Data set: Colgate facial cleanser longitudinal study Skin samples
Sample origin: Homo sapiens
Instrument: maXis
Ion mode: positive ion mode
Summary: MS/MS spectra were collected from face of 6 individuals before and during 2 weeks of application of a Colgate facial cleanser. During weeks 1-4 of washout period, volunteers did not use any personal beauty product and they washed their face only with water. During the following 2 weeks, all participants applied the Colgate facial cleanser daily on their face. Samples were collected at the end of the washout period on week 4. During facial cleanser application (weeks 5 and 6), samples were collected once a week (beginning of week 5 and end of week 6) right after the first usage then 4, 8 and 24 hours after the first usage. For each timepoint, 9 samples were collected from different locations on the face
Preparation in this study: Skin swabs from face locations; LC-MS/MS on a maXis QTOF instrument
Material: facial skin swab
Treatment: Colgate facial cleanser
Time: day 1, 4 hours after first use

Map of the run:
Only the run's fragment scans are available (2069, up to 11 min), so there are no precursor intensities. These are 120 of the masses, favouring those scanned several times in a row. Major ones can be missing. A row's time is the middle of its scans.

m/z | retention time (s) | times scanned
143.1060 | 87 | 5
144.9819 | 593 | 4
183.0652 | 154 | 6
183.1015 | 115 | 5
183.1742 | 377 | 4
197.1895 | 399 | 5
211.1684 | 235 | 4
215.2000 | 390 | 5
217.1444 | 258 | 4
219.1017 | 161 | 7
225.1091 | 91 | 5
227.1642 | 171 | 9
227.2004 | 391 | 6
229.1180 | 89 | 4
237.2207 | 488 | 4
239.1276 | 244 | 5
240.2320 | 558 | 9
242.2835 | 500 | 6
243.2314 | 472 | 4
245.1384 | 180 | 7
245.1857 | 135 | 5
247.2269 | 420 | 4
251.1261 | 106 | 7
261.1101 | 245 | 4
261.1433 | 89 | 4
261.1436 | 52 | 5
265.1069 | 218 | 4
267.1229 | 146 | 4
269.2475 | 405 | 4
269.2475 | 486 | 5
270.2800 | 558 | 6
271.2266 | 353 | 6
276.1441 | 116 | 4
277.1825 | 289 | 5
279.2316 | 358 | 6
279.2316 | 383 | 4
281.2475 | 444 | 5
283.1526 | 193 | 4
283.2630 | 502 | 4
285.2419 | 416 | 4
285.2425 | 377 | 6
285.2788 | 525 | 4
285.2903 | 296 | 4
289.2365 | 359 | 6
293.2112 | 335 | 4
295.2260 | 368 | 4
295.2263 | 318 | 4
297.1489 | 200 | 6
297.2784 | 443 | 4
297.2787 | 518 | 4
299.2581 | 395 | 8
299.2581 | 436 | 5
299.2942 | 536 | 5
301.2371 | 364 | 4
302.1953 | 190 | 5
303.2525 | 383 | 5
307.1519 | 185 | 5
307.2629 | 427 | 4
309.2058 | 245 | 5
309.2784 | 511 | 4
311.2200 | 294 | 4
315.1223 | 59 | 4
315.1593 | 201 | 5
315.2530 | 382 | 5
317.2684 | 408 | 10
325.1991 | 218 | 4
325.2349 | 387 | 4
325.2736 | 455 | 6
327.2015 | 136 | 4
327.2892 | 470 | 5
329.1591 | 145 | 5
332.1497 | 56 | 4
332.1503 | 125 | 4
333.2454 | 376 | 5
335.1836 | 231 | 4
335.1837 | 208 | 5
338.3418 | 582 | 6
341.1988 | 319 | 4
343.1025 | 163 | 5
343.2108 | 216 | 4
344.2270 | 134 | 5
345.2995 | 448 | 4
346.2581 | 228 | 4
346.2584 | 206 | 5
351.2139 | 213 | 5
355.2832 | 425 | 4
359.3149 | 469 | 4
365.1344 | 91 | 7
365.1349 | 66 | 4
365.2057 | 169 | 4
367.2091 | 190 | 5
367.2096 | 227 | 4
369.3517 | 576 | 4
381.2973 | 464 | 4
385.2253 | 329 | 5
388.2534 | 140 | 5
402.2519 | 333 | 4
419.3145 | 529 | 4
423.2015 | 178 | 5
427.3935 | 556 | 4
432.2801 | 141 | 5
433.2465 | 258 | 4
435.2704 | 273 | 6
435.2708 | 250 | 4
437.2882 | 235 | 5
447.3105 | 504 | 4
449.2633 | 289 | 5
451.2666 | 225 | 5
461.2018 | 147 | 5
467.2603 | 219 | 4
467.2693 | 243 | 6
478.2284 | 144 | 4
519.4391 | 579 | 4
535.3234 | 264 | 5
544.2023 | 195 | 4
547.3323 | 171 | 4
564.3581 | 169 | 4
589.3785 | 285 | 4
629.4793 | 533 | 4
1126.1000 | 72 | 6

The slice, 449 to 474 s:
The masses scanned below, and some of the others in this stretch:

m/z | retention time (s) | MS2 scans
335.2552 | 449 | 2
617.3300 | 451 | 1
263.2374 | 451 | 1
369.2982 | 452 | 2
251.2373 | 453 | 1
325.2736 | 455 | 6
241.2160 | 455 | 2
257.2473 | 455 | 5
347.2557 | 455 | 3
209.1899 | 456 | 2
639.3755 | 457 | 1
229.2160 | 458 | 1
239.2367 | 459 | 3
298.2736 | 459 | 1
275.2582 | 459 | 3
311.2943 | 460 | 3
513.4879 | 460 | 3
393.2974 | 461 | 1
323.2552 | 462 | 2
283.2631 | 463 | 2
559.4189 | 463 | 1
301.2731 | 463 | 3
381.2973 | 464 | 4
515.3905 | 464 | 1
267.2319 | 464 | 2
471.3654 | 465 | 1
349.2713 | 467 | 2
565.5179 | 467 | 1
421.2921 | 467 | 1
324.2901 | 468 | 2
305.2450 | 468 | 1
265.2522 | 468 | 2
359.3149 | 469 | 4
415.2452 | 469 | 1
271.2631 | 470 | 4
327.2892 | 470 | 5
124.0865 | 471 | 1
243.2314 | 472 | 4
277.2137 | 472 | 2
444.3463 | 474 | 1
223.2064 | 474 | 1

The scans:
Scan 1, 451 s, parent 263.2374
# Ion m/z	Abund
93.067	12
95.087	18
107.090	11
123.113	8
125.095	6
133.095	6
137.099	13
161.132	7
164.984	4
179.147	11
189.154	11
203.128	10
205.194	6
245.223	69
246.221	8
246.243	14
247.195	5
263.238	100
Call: Tentative composition C18H31O+. Possibly formed in the source.

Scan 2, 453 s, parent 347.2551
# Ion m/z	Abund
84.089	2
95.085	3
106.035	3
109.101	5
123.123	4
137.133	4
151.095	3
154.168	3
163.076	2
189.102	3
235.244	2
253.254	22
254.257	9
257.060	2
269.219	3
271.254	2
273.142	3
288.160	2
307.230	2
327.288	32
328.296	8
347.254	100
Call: Tentative composition C20H36NaO3+. This ion alone may not settle the call.

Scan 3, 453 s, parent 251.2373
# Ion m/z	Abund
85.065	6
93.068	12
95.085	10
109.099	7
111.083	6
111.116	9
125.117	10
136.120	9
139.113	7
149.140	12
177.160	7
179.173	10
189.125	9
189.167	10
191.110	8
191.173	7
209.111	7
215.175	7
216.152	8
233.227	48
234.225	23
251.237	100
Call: Tentative composition C17H31O+.

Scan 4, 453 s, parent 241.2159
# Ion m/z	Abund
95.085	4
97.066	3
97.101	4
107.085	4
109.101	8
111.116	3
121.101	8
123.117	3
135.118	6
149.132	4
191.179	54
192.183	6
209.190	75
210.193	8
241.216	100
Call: Tentatively the lipid FA 14:1 methyl ester (C15H28O2, [M+H]+). Estimated probability 0.52.
Fragment ions: 241.216 = precursor; 209.190 = C14H25O+ (CH4O lost); 191.179 = C14H23+; 123.117 = C9H15+; 121.101 = C9H13+; 111.116 = C8H15+; 109.101 = C8H13+; 107.085 = C8H11+; 97.101 = C7H13+; 97.066 = C6H9O+; 95.085 = C7H11+

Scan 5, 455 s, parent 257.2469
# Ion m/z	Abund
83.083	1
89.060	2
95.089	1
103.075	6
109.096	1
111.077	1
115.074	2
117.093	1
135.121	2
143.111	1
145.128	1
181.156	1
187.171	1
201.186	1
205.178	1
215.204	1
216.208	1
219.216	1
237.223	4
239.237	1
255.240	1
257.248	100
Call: Ion formula C16H33O2+; adduct and structure open.

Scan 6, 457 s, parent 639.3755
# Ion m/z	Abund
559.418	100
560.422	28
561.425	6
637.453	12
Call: C29H60NaO11S+; most likely C29H60O11S as [M+Na]+. No structure assigned. Estimated probability 0.88. Likely class: Organic sulfuric acids and derivatives.
Fragment ions: 559.418 = C29H60NaO8+ (SO3 lost)
Candidates for C29H60O11S [M+Na]+, with the chance of each: 20% CCCCCCCCCCCCCCCOCCOCCOCCOCCOCCOCCOCCOS(=O)(=O)O (in silico); 80% not listed

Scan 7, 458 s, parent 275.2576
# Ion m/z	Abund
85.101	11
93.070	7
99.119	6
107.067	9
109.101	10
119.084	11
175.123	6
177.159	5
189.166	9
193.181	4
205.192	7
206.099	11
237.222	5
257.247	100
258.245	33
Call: Tentative composition C16H35O3+. A better scan would help confirm this. Estimated probability 0.71.
Fragment ions: 257.247 = C16H33O2+ (H2O lost); 109.101 = C8H13+; 93.070 = C7H9+; 85.101 = C6H13+

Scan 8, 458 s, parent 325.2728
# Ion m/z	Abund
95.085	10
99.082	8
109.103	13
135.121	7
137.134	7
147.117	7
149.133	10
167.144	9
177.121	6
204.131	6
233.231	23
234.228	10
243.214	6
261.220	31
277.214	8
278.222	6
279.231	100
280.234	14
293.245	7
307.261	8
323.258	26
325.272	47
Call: C20H37O3+; most likely C20H36O3 as [M+H]+. No structure assigned. Estimated probability 0.72.
Fragment ions: 325.272 = precursor; 307.261 = C20H35O2+ (H2O lost); 293.245 = C19H33O2+ (CH4O lost); 279.231 = C18H31O2+ (C2H6O lost); 261.220 = C18H29O+; 167.144 = C11H19O+; 149.133 = C11H17+; 147.117 = C11H15+; 137.134 = C10H17+; 95.085 = C7H11+

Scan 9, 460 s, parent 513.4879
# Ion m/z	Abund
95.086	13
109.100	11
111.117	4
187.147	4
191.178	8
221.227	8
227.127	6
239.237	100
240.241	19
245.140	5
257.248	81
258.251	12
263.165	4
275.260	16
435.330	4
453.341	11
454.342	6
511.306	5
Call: Ion formula C32H65O4+; adduct and structure open. Estimated probability 0.96.
Fragment ions: 275.260 = C16H35O3+; 257.248 = C16H33O2+; 239.237 = C16H31O+; 221.227 = C16H29+; 191.178 = C14H23+; 187.147 = C14H19+; 111.117 = C8H15+; 95.086 = C7H11+

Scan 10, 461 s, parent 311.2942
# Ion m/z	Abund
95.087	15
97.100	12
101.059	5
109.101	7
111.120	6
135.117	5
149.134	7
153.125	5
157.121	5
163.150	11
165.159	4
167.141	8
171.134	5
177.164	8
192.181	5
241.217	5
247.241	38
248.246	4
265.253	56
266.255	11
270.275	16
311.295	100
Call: Tentatively the lipid FA 18:1 ethyl ester (C20H38O2, [M+H]+). Estimated probability 0.69.
Fragment ions: 311.295 = precursor; 265.253 = C18H33O+ (C2H6O lost); 247.241 = C18H31+; 241.217 = C15H29O2+ (C5H10 lost); 157.121 = C9H17O2+; 149.134 = C11H17+; 135.117 = C10H15+; 109.101 = C8H13+; 101.059 = C5H9O2+; 97.100 = C7H13+; 95.087 = C7H11+

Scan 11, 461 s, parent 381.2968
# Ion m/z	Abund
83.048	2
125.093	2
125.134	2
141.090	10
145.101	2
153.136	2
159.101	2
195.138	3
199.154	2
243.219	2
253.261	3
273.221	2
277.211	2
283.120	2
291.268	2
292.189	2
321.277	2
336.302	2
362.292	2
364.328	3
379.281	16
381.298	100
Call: Mass differences fit C2H4O2 to 321.277. Fragments with one fitting formula: 145.101 C11H13+. Formula candidates: C23H41O4+, score 0.19. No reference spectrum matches.

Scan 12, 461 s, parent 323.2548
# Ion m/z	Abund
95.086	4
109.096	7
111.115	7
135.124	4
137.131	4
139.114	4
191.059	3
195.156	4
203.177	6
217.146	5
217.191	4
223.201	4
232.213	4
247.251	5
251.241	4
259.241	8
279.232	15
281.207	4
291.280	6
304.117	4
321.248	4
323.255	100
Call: Tentative composition C20H35O3+. A better scan would help confirm this.

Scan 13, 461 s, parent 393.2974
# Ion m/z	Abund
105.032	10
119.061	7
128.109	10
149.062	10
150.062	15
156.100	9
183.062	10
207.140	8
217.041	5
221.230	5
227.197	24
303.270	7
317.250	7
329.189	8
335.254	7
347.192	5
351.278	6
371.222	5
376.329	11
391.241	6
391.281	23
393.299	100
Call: Tentative composition C24H41O4+. A better scan would help confirm this.

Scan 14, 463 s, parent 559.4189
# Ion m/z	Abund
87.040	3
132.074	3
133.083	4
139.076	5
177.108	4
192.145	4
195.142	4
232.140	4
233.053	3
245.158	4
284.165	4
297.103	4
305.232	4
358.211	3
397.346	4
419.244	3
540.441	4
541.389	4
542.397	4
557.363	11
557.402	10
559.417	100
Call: Tentative composition C29H60NaO8+. This ion alone may not settle the call.

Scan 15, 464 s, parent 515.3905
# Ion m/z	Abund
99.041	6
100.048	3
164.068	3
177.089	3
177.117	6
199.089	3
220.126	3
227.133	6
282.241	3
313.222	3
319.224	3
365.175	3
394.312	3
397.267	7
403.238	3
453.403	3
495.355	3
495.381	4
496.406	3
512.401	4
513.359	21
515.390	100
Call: Tentative composition C27H56NaO7+. This ion alone may not settle the call.

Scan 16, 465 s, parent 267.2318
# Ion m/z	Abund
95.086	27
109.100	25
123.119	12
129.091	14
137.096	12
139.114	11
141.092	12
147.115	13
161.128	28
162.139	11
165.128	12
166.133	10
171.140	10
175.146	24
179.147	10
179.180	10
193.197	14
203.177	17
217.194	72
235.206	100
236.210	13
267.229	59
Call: Mass differences fit CH4O to 235.206. Formula candidates: C17H31O2+, score 0.67. Under C17H31O2+: fragments: 235.206 C16H27O+, 217.194 C16H25+, 179.180 C13H23+, 165.128 C11H17O+, 141.092 C8H13O2+, 137.096 C9H13O+, 129.091 C7H13O2+, 109.100 C8H13+, 95.086 C7H11+. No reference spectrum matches.

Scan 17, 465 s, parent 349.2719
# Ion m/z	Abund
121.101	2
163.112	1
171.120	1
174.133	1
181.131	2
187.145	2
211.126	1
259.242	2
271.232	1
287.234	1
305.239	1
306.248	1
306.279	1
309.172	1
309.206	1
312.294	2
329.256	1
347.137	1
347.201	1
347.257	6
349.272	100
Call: Tentative composition C22H37O3+. A better scan would help confirm this.

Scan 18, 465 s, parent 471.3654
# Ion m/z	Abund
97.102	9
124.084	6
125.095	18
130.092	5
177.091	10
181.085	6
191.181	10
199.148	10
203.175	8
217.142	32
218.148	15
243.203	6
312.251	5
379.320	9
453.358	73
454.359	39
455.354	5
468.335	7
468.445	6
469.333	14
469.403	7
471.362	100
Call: Mass differences fit H2O to 453.358. Fragments with one fitting formula: 97.102 C7H13+. Formula: undetermined. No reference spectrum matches.

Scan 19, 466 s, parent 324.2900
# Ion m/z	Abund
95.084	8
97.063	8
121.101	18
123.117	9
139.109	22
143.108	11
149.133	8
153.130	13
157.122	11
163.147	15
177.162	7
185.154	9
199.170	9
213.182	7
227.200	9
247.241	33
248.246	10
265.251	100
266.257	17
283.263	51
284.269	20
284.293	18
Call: Tentative composition C20H38NO2+. Estimated probability 0.64.
Fragment ions: 283.263 = C18H35O2+ (C2H3N lost); 265.251 = C18H33O+ (C2H5NO lost); 247.241 = C18H31+ (C2H7NO2 lost); 227.200 = C14H27O2+ (C6H11N lost); 199.170 = C12H23O2+; 185.154 = C11H21O2+; 177.162 = C13H21+; 157.122 = C9H17O2+; 149.133 = C11H17+; 123.117 = C9H15+; 121.101 = C9H13+

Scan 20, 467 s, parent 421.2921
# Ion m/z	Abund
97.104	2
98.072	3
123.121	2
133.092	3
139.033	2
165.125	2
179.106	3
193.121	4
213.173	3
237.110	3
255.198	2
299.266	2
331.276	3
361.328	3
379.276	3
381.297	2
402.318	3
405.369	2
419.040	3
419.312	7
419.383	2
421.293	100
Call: Tentative composition C23H42NaO5+. This ion alone may not settle the call.

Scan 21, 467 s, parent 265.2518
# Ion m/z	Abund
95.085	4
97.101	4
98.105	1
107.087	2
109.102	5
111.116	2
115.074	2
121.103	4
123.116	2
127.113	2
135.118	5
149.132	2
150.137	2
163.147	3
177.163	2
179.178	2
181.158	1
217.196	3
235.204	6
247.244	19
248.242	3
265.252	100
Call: Ion formula C18H33O+; adduct and structure open. A better scan would help confirm this.

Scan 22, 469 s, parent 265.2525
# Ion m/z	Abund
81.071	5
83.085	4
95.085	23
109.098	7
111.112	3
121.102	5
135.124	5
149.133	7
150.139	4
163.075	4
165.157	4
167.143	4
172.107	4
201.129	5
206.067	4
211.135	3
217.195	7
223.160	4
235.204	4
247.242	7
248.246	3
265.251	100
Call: Ion formula C18H33O+; adduct and structure open. Estimated probability 0.98.
Fragment ions: 265.251 = precursor; 247.242 = C18H31+ (H2O lost); 235.204 = C16H27O+ (C2H6 lost); 217.195 = C16H25+; 167.143 = C11H19O+ (C7H14 lost); 149.133 = C11H17+; 121.102 = C9H13+; 95.085 = C7H11+; 83.085 = C6H11+; 81.071 = C6H9+

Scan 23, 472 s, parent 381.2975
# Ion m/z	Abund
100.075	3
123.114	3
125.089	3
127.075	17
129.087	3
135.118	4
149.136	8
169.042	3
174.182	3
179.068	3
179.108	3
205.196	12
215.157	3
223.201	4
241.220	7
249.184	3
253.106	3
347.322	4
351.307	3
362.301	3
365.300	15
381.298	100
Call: Ion formula C21H42NaO4+; adduct and structure open. This ion alone may not settle the call.

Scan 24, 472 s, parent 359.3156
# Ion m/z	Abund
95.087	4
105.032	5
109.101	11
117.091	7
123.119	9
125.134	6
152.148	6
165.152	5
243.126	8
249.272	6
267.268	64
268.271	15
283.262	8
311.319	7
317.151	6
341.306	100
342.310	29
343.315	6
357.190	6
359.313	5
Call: Tentatively the lipid MG 18:0 (C21H42O4, [M+H]+). A better scan would help confirm this. Estimated probability 0.60.
Fragment ions: 359.313 = precursor; 341.306 = C21H41O3+ (H2O lost); 283.262 = C18H35O2+ (C3H8O2 lost); 267.268 = C18H35O+ (C3H8O3 lost); 117.091 = C6H13O2+; 109.101 = C8H13+

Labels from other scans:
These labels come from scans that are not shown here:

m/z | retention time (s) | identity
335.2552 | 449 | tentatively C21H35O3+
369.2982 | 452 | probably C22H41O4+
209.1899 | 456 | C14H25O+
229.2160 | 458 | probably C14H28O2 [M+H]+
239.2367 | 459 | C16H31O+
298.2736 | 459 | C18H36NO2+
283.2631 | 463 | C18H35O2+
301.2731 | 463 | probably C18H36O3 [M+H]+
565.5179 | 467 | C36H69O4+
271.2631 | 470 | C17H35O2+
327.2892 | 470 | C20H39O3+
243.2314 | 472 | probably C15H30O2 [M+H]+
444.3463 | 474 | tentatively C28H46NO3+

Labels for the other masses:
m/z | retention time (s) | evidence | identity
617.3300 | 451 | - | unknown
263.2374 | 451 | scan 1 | tentatively C18H31O+
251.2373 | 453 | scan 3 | tentatively C17H31O+
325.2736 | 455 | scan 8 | probably C20H36O3 [M+H]+
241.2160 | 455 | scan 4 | tentatively FA 14:1 methyl ester, C15H28O2 [M+H]+
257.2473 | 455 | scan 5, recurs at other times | probably C16H33O2+ (perhaps background, or a peak's tail)
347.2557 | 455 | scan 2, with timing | probably [M+Na]+ of the molecule that gives 325.2736 (C20H36O3)
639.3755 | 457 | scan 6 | probably C29H60O11S [M+Na]+
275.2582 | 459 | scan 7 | tentatively C16H35O3+
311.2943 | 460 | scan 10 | tentatively FA 18:1 ethyl ester, C20H38O2 [M+H]+
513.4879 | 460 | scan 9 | C32H65O4+
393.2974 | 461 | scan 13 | tentatively C24H41O4+
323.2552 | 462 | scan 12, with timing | tentatively C20H35O3+, though it may just be [M+Na]+ of the molecule that gives 301.2731 (C18H36O3)
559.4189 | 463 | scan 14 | tentatively C29H60NaO8+
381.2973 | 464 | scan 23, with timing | probably [M+Na]+ of the molecule that gives 359.3149 (tentatively MG 18:0)
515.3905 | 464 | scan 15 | tentatively C27H56NaO7+
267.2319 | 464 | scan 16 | unknown
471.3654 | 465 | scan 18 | unknown
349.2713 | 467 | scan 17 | tentatively C22H37O3+
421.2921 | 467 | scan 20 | tentatively C23H42NaO5+
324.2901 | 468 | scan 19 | tentatively C20H38NO2+
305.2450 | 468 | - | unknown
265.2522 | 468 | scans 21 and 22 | probably C18H33O+
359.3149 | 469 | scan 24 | tentatively MG 18:0, C21H42O4 [M+H]+
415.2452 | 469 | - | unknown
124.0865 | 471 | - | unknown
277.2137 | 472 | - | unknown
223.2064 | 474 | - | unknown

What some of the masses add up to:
- At 455 s, 2 masses probably come from one molecule, C20H36O3: 325.2736 [M+H]+ and 347.2557 [M+Na]+.
- At 469 s, 2 masses probably come from one molecule, tentatively MG 18:0 (C21H42O4): 359.3149 [M+H]+ and 381.2973 [M+Na]+.